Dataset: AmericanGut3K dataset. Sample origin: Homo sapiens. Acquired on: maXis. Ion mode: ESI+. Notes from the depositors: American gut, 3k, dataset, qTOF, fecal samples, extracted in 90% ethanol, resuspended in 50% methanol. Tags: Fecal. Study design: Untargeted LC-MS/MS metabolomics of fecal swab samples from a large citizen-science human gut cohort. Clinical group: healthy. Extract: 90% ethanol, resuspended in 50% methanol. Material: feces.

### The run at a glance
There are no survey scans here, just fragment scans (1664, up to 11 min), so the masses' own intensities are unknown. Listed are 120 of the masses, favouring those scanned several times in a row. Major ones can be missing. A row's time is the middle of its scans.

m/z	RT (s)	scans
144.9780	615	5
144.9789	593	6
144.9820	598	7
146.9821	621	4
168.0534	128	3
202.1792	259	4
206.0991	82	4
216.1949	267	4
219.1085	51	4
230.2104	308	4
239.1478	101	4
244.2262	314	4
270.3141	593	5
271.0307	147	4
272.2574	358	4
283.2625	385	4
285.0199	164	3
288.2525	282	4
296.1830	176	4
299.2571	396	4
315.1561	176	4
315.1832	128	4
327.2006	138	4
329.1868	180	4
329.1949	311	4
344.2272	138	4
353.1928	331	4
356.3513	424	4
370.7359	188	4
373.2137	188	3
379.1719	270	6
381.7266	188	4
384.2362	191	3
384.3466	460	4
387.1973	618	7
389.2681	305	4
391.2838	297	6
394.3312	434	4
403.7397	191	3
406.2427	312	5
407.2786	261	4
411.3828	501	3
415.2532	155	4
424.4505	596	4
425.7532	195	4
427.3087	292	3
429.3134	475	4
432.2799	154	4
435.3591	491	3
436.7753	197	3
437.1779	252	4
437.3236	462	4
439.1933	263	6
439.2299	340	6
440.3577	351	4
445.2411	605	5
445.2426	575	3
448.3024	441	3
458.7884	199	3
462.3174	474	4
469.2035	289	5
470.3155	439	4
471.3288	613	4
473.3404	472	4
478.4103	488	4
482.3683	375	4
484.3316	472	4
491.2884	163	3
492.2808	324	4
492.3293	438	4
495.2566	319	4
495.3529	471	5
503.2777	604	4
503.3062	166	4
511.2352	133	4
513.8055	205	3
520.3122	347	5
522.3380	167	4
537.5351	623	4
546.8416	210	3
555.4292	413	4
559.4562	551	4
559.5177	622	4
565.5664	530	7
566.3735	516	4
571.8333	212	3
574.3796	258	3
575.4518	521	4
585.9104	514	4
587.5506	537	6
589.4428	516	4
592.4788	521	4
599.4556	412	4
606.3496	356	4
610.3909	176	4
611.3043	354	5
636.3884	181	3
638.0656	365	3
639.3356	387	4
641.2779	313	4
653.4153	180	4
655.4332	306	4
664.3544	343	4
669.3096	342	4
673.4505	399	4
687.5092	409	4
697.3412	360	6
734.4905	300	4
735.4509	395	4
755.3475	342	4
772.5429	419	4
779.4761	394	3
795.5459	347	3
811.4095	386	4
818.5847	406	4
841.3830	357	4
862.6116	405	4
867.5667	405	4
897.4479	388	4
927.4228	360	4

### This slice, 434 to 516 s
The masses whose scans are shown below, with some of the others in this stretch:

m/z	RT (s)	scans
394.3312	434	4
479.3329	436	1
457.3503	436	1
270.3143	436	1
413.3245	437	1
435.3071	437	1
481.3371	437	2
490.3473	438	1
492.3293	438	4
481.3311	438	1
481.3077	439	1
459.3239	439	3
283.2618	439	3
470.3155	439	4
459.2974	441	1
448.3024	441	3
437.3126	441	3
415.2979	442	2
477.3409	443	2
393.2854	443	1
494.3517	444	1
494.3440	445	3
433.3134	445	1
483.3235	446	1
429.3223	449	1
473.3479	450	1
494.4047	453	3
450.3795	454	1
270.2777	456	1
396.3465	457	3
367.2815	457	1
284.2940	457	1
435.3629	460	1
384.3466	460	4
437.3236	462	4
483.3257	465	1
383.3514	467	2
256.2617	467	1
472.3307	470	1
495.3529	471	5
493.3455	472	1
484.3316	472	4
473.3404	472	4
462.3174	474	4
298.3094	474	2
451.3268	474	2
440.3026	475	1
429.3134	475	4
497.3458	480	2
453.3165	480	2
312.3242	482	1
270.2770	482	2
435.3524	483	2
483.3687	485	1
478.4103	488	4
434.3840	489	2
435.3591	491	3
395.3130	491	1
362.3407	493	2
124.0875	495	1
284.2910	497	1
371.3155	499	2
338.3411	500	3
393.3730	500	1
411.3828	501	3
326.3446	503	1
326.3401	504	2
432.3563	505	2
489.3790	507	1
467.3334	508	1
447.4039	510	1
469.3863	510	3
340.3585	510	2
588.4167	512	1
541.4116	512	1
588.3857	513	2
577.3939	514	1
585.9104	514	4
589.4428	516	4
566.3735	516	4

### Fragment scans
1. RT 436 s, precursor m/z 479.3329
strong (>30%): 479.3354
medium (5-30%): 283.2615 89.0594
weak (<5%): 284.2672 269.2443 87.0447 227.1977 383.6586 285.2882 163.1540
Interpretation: Small ions: 163.1540 C6H19N4O+, 89.0594 C4H9O2+, 87.0447 C4H7O2+.

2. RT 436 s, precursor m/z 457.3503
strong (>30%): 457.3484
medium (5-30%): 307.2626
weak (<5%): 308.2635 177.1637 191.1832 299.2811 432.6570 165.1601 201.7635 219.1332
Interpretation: Best ion formula, uncertain: C26H49O6+. This scan alone may not settle the call. Estimated probability 0.71.
Peaks: 177.1637: C13H21+; 307.2626: C20H35O2+; 457.3484: precursor

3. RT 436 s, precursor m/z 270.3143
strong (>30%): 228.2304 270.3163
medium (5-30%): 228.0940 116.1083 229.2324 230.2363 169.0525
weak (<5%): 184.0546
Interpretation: Best ion formula, uncertain: C18H40N+. This scan alone may not settle the call.

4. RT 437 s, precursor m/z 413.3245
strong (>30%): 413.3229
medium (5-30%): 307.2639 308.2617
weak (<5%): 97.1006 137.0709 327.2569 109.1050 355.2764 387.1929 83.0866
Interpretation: Best ion formula, uncertain: C24H45O5+. This scan alone may not settle the call.

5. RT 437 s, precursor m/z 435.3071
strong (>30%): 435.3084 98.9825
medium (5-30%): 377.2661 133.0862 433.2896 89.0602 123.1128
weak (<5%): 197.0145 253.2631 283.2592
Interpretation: Best ion formula, uncertain: C24H44NaO5+. This ion alone may not settle the call.

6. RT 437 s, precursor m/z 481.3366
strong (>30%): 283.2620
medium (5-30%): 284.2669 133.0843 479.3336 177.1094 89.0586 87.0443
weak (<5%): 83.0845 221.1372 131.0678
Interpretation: Small ions: 89.0586 C4H9O2+, 87.0443 C4H7O2+.

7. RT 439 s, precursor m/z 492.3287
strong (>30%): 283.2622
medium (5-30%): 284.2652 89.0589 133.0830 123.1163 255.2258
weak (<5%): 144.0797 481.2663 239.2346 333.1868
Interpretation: Best ion formula, uncertain: C28H46NO6+. This scan alone may not settle the call. Estimated probability 0.73.
Peaks: 123.1163: C9H15+; 144.0797: C10H10N+; 283.2622: C18H35O2+

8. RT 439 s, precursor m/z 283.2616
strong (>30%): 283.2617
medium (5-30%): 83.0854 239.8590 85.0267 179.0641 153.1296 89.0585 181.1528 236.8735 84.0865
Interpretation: The ion is C18H35O2+. This scan alone may not settle the call.

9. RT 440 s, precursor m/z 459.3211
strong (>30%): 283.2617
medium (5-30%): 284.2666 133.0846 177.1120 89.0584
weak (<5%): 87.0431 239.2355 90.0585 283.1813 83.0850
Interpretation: Best ion formula, uncertain: C27H43N2O4+. This scan alone may not settle the call. Estimated probability 0.70.
Peaks: 87.0431: C4H7O2+; 239.2355: C16H31O+; 283.2617: C18H35O2+

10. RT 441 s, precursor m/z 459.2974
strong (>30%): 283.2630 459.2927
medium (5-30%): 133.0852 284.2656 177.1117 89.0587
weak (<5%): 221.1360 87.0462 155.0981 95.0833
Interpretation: Best ion formula, uncertain: C24H43O8+. This scan alone may not settle the call. Estimated probability 0.72.
Peaks: 89.0587: C4H9O2+; 133.0852: C6H13O3+; 177.1117: C8H17O4+; 283.2630: C18H35O2+; 459.2927: precursor

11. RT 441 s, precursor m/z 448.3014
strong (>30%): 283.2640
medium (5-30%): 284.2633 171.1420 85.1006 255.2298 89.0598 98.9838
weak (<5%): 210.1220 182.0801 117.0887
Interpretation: Small ions: 89.0598 C4H9O2+, 85.1006 C6H13+.

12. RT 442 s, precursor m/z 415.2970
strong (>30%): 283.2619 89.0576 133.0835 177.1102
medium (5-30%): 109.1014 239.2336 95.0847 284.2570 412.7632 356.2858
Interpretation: Small ions: 109.1014 C8H13+, 95.0847 C7H11+.

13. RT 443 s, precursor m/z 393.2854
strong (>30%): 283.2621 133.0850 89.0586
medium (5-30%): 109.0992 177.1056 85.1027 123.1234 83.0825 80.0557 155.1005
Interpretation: Small ions: 89.0586 C4H9O2+. Formula candidates: C20H41O7+, score 0.21.

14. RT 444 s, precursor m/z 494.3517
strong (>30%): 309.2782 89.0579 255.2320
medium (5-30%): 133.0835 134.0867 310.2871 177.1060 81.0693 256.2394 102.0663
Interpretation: Small ions: 81.0693 C6H9+.

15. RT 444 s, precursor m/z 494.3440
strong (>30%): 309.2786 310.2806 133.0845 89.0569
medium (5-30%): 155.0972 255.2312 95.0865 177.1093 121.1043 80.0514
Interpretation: Best ion formula, uncertain: C28H48NO6+. This scan alone may not settle the call.

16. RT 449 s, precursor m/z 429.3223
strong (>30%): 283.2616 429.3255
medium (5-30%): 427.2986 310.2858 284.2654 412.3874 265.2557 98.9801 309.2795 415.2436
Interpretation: Best ion formula, uncertain: C24H45O6+. This scan alone may not settle the call. Estimated probability 0.74.
Peaks: 283.2616: C18H35O2+; 309.2795: C20H37O2+

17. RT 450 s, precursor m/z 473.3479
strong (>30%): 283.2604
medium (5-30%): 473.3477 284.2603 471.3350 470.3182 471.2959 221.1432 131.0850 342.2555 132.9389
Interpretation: Best ion formula, uncertain: C26H49O7+. This ion alone may not settle the call.

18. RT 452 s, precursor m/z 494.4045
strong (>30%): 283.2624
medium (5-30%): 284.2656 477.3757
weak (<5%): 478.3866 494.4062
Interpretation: The ion is C26H56NO7+. Much of the strong signal is not assigned to this ion.

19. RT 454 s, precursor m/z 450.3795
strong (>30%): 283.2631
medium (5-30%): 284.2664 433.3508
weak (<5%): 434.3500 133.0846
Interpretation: The ion is C24H52NO6+. Much of the strong signal is not assigned to this ion.

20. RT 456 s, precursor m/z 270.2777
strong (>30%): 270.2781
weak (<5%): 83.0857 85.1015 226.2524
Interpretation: Best ion formula, uncertain: C17H36NO+. Estimated probability 0.79.
Peaks: 83.0857: C6H11+; 85.1015: C6H13+; 226.2524: C15H32N+ (loss of C2H4O); 270.2781: precursor

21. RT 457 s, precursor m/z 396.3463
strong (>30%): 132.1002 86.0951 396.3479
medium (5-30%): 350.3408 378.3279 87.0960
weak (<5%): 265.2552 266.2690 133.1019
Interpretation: The ion is C24H46NO3+. This scan alone may not settle the call. Much of the strong signal is not assigned to this ion.

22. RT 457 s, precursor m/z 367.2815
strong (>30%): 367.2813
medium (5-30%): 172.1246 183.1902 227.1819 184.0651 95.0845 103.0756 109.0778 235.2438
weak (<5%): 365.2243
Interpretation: Best ion formula, uncertain: C22H39O4+. This scan alone may not settle the call.

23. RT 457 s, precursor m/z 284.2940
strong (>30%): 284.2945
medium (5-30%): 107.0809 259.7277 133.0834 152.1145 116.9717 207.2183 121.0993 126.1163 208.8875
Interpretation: Best ion formula, uncertain: C18H38NO+.

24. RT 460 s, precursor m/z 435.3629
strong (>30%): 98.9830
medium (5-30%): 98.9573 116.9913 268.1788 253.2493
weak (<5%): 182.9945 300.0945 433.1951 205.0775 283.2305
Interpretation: Likely formula C24H51O4P ([M+H]+, ion C24H52O4P+). Estimated probability 0.83. Class: Organic phosphoric acids and derivatives. This scan alone may not settle the call.
Peaks: 98.9830: H4O4P+

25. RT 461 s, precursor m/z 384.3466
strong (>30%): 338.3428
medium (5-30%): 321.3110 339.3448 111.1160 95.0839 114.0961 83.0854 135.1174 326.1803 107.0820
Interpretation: Likely formula C23H45NO3 ([M+H]+, ion C23H46NO3+). Estimated probability 0.83.
Candidates for C23H45NO3 [M+H]+, with the chance of each: 5-(octadecylamino)-5-oxopentanoic acid, CCCCCCCCCCCCCCCCCCNC(=O)CCCC(=O)O: 0.10; none of these: 0.90
Peaks: 83.0854: C6H11+; 111.1160: C8H15+; 135.1174: C10H15+; 338.3428: C22H44NO+ (loss of CH2O2)

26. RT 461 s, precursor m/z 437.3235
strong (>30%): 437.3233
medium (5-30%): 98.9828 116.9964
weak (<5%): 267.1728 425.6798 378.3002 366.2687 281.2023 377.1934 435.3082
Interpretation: Best ion formula, uncertain: C24H46NaO5+. This ion alone may not settle the call.

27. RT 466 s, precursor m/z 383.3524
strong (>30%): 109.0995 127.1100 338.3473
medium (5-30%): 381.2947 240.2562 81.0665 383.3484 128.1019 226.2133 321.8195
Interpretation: Best ion formula, uncertain: C24H47O3+. This scan alone may not settle the call. Much of the strong signal is not assigned to this ion.

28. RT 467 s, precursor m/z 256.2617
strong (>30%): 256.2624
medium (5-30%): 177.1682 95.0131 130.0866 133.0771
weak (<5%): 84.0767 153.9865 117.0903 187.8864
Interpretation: Best ion formula, uncertain: C16H34NO+. This scan alone may not settle the call.

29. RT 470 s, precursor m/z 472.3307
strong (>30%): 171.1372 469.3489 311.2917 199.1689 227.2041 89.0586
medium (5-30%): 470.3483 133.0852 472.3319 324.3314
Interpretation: Small ions: 89.0586 C4H9O2+.

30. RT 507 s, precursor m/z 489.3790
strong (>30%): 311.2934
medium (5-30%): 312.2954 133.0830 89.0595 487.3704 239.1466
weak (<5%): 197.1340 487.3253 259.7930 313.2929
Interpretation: The ion is C27H53O7+. This scan alone may not settle the call. Estimated probability 0.91.
Peaks: 311.2934: C20H39O2+

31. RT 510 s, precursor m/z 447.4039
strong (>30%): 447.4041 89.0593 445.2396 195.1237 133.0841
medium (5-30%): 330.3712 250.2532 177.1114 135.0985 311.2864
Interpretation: The ion is C26H55O5+. This scan alone may not settle the call.

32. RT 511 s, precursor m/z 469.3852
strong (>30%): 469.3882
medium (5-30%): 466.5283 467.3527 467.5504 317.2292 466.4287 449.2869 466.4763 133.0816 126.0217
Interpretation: Best ion formula, uncertain: C26H54NaO5+. This ion alone may not settle the call.

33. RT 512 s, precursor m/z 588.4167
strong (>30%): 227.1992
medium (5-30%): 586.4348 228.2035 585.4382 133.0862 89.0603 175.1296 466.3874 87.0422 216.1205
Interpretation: Small ions: 133.0862 C6H13O3+, 89.0603 C4H9O2+.

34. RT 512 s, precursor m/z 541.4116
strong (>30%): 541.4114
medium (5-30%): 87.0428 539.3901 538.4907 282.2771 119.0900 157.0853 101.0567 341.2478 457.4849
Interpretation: Small ions: 87.0428 C4H7O2+.

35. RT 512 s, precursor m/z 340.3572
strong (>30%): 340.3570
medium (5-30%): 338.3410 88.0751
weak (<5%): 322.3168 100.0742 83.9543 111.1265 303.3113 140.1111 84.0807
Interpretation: Likely formula C22H45NO ([M+H]+, ion C22H46NO+).

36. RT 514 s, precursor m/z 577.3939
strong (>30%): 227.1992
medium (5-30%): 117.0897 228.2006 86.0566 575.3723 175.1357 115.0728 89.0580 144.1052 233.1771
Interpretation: Best ion formula, uncertain: C30H57O10+. This scan alone may not settle the call. Estimated probability 0.74.
Candidates for C30H56O10 [M+H]+, with the chance of each: CCCCCCCCCCCC(O)CC(=O)OC(CCCCCCC)CC(=O)OC1OC(CO)C(O)C(O)C1O: 0.08; C=C(C)C(=O)OCCOCCOCCOCCOCCOCCOCCOC(=O)CCCCCCCCCCC: 0.06; CCCCCCCCCCCC(CC(=O)OC(=O)CC(O)CCCCCCC)OC1OC(CO)C(O)C(O)C1O: 0.04; none of these: 0.82
Peaks: 227.1992: C14H27O2+

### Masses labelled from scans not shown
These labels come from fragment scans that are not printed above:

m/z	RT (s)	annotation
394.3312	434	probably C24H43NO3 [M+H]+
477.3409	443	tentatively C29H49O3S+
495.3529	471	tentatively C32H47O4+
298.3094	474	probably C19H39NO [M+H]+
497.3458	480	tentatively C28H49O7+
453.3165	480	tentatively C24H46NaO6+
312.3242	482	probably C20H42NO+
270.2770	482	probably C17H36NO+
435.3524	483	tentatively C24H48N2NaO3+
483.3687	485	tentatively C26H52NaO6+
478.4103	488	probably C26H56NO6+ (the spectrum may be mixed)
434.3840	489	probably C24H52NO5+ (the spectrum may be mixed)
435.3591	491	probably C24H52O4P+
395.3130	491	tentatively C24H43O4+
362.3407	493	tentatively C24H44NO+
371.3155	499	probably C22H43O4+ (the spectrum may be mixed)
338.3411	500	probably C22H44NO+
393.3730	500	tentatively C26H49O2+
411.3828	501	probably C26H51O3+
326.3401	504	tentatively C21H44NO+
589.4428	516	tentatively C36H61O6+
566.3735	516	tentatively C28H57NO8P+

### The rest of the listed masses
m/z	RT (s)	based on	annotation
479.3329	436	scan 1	unknown
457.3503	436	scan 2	tentatively C26H49O6+
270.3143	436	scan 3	tentatively C18H40N+
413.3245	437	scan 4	tentatively C24H45O5+
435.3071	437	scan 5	tentatively C24H44NaO5+
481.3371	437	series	probably an ethoxylated polymer, one of a series with steps of C2H4O
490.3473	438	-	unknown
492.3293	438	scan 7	tentatively C28H46NO6+
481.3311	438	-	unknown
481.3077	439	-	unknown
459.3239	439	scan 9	tentatively C27H43N2O4+
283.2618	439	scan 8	probably C18H35O2+
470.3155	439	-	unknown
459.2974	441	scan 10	tentatively C24H43O8+
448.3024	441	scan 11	unknown
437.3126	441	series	probably an ethoxylated polymer, one of a series with steps of C2H4O
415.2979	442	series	probably an ethoxylated polymer, one of a series with steps of C2H4O
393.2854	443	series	probably an ethoxylated polymer, one of a series with steps of C2H4O
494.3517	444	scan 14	unknown
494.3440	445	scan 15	tentatively C28H48NO6+
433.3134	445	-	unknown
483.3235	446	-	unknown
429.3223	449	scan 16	tentatively C24H45O6+
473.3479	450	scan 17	tentatively C26H49O7+
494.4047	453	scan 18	probably C26H56NO7+ (the spectrum may be mixed)
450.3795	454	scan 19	probably C24H52NO6+ (the spectrum may be mixed)
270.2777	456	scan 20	tentatively C17H36NO+
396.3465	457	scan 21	probably C24H46NO3+ (the spectrum may be mixed)
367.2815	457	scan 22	tentatively C22H39O4+
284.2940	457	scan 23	tentatively C18H38NO+
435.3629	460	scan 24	probably C24H51O4P [M+H]+
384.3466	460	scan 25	probably C23H45NO3 [M+H]+
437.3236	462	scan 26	tentatively C24H46NaO5+
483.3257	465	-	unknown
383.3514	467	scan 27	tentatively C24H47O3+ (the spectrum may be mixed)
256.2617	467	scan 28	tentatively C16H34NO+
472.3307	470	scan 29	unknown
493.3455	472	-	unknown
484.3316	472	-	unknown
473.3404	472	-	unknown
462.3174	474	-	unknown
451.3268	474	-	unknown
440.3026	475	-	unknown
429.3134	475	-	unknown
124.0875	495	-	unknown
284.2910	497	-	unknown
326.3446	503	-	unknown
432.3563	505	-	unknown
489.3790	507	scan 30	probably C27H53O7+
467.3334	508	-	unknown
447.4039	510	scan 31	probably C26H55O5+
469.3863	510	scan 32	tentatively C26H54NaO5+
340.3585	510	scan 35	probably C22H45NO [M+H]+
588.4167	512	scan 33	unknown
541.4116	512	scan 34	unknown
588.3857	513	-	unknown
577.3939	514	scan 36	tentatively C30H57O10+
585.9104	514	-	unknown